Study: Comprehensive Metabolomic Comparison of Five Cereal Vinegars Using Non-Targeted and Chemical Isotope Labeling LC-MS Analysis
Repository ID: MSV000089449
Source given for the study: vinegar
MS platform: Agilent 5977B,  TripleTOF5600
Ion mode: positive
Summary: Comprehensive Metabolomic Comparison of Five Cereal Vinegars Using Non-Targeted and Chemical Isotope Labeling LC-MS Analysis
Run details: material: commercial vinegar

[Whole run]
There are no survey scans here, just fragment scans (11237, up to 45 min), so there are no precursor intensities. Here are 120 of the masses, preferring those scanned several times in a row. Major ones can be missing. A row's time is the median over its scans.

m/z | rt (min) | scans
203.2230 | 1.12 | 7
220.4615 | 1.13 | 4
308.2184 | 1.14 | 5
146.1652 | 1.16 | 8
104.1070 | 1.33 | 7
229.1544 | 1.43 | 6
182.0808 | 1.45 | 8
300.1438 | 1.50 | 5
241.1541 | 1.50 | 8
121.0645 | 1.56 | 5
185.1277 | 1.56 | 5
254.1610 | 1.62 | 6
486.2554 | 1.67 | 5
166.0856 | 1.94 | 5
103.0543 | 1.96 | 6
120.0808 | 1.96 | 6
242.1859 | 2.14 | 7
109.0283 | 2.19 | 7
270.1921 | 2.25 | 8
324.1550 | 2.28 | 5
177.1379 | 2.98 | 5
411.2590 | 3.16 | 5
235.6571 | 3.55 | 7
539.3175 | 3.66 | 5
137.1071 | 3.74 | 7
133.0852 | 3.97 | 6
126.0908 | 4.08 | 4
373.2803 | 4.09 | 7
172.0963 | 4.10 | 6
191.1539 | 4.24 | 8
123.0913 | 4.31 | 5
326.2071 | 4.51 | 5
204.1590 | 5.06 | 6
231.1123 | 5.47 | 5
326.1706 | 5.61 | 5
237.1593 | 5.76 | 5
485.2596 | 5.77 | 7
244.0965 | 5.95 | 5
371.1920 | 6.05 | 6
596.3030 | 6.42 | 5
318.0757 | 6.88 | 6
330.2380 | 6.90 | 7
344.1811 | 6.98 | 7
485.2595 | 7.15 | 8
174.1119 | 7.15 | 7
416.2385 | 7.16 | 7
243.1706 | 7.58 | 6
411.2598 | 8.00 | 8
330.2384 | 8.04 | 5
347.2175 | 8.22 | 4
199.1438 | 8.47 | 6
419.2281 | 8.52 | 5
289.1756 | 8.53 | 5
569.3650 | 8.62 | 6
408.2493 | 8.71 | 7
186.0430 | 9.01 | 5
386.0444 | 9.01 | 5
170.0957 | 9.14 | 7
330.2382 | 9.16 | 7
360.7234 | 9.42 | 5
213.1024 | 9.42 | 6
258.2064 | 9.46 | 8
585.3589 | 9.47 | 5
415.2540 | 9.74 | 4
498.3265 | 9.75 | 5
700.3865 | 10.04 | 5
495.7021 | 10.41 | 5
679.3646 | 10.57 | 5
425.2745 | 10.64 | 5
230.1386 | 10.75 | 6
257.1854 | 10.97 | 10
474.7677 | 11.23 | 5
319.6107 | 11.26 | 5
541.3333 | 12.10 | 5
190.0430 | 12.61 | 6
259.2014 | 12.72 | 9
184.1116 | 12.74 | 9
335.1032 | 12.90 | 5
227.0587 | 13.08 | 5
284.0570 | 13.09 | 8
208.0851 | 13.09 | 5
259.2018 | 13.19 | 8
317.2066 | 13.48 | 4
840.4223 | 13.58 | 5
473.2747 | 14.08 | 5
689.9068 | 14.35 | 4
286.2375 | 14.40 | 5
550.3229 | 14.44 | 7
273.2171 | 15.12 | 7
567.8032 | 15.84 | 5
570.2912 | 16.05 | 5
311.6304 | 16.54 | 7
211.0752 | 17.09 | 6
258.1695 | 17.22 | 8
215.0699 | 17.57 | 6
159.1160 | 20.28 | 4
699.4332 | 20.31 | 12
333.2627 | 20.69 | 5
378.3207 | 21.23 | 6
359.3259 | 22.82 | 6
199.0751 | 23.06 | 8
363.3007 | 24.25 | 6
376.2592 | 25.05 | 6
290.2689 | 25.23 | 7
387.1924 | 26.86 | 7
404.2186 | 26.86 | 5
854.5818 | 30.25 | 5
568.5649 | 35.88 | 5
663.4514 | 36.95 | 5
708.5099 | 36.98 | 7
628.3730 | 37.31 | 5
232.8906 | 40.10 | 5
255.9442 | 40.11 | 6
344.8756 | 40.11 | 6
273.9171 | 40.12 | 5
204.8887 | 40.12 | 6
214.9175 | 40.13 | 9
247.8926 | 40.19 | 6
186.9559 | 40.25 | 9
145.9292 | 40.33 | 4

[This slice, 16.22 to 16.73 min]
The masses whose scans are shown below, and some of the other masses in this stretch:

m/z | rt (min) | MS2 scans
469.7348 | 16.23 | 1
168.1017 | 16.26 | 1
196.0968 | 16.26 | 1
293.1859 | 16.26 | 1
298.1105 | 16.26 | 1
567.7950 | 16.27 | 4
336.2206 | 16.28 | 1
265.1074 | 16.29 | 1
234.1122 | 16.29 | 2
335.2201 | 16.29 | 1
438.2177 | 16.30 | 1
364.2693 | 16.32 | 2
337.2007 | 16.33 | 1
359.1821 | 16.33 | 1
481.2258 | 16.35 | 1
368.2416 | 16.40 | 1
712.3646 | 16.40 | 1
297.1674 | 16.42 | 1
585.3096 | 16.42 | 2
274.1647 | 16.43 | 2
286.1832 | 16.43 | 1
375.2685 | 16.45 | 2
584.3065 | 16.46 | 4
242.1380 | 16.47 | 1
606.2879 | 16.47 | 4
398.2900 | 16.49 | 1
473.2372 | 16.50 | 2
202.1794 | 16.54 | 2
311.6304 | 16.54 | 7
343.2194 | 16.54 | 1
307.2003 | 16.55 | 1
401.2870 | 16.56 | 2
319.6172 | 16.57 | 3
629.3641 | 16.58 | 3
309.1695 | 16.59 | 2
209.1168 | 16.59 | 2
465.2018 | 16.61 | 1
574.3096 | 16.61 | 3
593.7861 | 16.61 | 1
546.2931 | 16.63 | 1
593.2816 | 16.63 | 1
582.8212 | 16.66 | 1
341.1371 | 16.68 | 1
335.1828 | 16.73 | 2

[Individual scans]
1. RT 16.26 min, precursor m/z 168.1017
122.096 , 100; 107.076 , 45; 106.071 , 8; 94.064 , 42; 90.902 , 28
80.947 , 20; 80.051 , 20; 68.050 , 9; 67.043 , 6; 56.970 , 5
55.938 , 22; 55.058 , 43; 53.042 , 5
Tentatively 3-methyl-2-pyrrol-1-ylbutanoic acid, CC(C)C(C(=O)O)n1cccc1 (C9H13NO2, [M+H]+).
Peak formulas, by exact mass: 68.050 C4H6N+; 80.051 C5H6N+ loss of C4H8O2; 94.064 C6H8N+ loss of C3H6O2; 122.096 C8H12N+ loss of CH2O2
Chance of each structure for C9H13NO2 [M+H]+: 3-methyl-2-pyrrol-1-ylbutanoic acid, CC(C)C(C(=O)O)n1cccc1: 0.54; none of these: 0.46

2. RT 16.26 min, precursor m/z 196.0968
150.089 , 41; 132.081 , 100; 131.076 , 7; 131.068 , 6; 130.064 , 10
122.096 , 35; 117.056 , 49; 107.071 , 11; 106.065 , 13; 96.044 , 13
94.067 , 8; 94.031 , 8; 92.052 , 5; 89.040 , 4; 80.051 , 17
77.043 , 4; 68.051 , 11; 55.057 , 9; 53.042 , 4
Ion formula probably C10H14NO3+. This ion alone may not settle the call.
Peak formulas, by exact mass: 89.040 C7H5+; 96.044 C5H6NO+; 106.065 C7H8N+ loss of C3H6O3; 107.071 C4H11O3+ loss of C6H3N; 117.056 C8H7N+•; 122.096 C8H12N+ loss of C2H2O3; 132.081 C9H10N+ loss of CH2O2 + H2O

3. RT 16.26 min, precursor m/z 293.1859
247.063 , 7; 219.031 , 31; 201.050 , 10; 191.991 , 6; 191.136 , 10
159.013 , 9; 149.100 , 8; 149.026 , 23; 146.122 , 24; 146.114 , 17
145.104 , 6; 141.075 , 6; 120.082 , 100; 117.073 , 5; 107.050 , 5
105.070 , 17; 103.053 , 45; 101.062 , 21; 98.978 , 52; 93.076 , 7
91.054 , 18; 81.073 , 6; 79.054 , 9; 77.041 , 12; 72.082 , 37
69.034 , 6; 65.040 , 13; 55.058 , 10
C16H25N2O3+; most likely C16H24N2O3 as [M+H]+. No structure assigned.

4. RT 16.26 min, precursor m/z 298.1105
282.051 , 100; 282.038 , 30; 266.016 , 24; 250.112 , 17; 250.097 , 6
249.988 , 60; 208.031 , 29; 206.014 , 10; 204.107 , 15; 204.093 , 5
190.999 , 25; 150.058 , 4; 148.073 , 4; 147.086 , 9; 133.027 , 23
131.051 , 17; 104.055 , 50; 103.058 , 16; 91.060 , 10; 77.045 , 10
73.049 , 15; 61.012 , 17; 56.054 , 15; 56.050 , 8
Ion formula probably C14H20NO4S+. Much of the strong signal is not assigned to this ion.

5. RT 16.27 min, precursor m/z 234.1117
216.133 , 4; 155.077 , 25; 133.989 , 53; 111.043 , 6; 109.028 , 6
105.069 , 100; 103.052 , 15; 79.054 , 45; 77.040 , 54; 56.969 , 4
Ion formula probably C13H16NO3+. This ion alone may not settle the call.

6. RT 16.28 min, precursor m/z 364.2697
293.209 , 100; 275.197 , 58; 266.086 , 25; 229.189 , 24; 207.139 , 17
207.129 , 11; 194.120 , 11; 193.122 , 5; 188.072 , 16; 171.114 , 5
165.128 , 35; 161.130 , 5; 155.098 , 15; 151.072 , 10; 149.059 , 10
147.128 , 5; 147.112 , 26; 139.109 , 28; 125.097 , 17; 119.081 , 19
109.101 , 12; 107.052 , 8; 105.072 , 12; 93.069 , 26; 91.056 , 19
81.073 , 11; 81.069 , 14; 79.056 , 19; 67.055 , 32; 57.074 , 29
Fragments with one fitting formula: 165.128 C11H17O+, 147.112 C6H15N2O2+, 125.097 C8H13O+, 119.081 C4H11N2O2+, 109.101 C8H13+, 93.069 C7H9+, 67.055 C5H7+. No confident formula. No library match.

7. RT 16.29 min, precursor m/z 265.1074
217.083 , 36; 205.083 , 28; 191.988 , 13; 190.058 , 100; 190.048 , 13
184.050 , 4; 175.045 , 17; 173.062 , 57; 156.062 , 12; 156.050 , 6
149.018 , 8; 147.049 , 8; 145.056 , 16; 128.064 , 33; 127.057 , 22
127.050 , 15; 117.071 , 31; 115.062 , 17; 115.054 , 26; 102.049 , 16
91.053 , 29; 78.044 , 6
Fragments with one fitting formula: 127.050 C5H7N2O2+, 117.071 C9H9+, 115.054 C9H7+. No confident formula. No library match.

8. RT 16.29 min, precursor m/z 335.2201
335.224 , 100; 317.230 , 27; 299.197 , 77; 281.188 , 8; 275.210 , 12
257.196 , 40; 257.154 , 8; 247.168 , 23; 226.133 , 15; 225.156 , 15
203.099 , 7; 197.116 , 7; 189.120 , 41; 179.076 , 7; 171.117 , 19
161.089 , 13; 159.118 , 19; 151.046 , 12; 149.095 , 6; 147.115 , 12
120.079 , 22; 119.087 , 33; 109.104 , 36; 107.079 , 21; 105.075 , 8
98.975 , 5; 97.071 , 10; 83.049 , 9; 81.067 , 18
Mass differences fit 3 H2O to 281.188. Fragments with one fitting formula: 171.117 C13H15+. No confident formula. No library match.

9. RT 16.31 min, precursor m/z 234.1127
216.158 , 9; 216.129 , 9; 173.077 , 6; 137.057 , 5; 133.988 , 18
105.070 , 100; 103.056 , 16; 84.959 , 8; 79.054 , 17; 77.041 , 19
Ion formula probably C13H16NO3+. The call may need more than this one scan.
Peak formulas, by exact mass: 79.054 C6H7+; 105.070 C8H9+

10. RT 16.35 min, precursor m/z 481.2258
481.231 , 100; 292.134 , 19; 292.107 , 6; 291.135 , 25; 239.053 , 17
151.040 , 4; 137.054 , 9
Ion formula probably C24H34NO9+. The selected precursor is its M+1 isotope peak.

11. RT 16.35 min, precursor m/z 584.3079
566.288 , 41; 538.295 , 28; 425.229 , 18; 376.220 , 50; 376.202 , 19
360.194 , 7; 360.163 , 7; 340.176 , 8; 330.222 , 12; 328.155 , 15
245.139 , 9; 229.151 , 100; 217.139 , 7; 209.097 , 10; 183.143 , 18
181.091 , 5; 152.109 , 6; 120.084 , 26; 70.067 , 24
The ion is C30H42N5O7+. This ion alone may not settle the call.

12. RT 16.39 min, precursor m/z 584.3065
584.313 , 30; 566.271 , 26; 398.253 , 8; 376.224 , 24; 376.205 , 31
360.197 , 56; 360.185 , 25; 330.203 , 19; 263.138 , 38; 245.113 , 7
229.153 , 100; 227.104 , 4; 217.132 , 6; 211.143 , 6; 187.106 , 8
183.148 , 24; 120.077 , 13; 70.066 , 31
C30H42N5O7+; most likely C30H41N5O7 as [M+H]+. No structure assigned. This ion alone may not settle the call.
Peak formulas, by exact mass: 70.066 C4H8N+; 120.077 C3H10N3O2+; 227.104 C10H15N2O4+; 245.113 C10H17N2O5+; 330.203 C15H28N3O5+; 360.197 C24H26NO2+; 376.224 C20H30N3O4+; 566.271 C30H38N4O7+•; 584.313 precursor

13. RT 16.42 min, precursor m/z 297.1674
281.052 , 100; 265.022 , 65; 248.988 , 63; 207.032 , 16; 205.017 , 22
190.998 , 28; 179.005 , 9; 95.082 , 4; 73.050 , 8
Reads as siloxane background ion.

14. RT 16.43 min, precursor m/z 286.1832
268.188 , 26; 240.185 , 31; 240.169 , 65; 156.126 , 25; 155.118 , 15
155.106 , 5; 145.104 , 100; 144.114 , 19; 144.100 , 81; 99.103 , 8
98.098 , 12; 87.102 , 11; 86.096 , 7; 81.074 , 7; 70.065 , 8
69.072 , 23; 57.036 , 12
Fragments with one fitting formula: 86.096 C5H12N+, 70.065 C4H8N+. No confident formula. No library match.

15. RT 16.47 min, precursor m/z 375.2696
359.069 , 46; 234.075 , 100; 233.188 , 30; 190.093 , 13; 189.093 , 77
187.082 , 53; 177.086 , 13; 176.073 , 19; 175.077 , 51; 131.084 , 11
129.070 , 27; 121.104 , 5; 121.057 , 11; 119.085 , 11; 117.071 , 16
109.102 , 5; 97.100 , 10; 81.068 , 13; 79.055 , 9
Fragments with one fitting formula: 129.070 C10H9+, 119.085 C9H11+, 117.071 C9H9+, 109.102 C8H13+, 97.100 C7H13+, 79.055 C6H7+. No confident formula. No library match.

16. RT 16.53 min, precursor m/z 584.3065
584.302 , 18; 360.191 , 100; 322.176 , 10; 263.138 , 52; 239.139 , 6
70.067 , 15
C30H42N5O7+; most likely C30H41N5O7 as [M+H]+. No structure assigned. Class: Polypeptides. This ion alone may not settle the call.
Peak formulas, by exact mass: 239.139 C12H19N2O3+; 263.138 C14H19N2O3+; 322.176 C16H24N3O4+; 360.191 C19H26N3O4+

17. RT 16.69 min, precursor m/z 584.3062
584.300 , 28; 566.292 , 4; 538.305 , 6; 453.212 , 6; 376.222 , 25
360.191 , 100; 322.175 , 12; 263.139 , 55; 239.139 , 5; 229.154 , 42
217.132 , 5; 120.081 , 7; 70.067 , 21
C30H42N5O7+; most likely C30H41N5O7 as [M+H]+. No structure assigned. This scan alone may not settle the call.
Peak formulas, by exact mass: 120.081 C8H10N+; 239.139 C12H19N2O3+; 263.139 C14H19N2O3+; 360.191 C19H26N3O4+; 453.212 C24H29N4O5+; 538.305 C29H40N5O5+ loss of CH2O2

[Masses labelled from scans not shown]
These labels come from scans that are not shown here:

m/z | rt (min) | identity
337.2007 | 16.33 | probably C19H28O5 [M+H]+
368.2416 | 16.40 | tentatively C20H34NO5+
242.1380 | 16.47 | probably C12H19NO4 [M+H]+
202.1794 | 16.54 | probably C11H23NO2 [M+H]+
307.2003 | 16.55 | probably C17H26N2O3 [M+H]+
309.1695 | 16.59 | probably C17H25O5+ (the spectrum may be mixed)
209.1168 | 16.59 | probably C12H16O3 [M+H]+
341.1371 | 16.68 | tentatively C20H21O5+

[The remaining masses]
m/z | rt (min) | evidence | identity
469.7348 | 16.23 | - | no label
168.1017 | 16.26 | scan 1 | tentatively 3-methyl-2-pyrrol-1-ylbutanoic acid, C9H13NO2 [M+H]+
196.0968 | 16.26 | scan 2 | tentatively C10H14NO3+
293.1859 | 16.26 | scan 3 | probably C16H24N2O3 [M+H]+
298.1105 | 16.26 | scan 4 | tentatively C14H20NO4S+ (the spectrum may be mixed)
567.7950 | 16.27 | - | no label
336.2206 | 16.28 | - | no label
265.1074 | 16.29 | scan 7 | no label
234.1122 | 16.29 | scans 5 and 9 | tentatively C13H16NO3+
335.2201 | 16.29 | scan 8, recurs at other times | no label (perhaps background, or a peak's tail)
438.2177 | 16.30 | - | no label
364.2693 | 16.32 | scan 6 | no label
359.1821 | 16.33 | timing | probably [M+Na]+ of the molecule that gives 337.2007 (C19H28O5)
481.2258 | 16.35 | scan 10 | perhaps an isotope peak of C24H34NO9+
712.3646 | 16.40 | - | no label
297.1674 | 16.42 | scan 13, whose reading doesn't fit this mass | no label
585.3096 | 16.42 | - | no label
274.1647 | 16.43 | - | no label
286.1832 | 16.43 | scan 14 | no label
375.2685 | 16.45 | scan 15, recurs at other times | no label (perhaps background, or a peak's tail)
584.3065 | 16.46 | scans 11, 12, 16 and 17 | probably C30H41N5O7 [M+H]+
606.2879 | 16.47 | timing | probably [M+Na]+ of the molecule that gives 584.3065 (C30H41N5O7)
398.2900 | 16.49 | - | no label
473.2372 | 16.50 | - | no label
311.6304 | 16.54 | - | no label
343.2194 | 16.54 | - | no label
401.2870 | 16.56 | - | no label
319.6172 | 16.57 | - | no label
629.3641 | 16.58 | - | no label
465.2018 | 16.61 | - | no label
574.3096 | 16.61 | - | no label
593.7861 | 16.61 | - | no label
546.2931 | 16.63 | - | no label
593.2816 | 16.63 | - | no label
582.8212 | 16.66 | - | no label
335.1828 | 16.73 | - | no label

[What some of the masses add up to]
- At 16.33 min, 2 masses probably come from one molecule, C19H28O5: 337.2007 [M+H]+ and 359.1821 [M+Na]+.
- At 16.46 min, 2 masses probably come from one molecule, C30H41N5O7: 584.3065 [M+H]+ and 606.2879 [M+Na]+.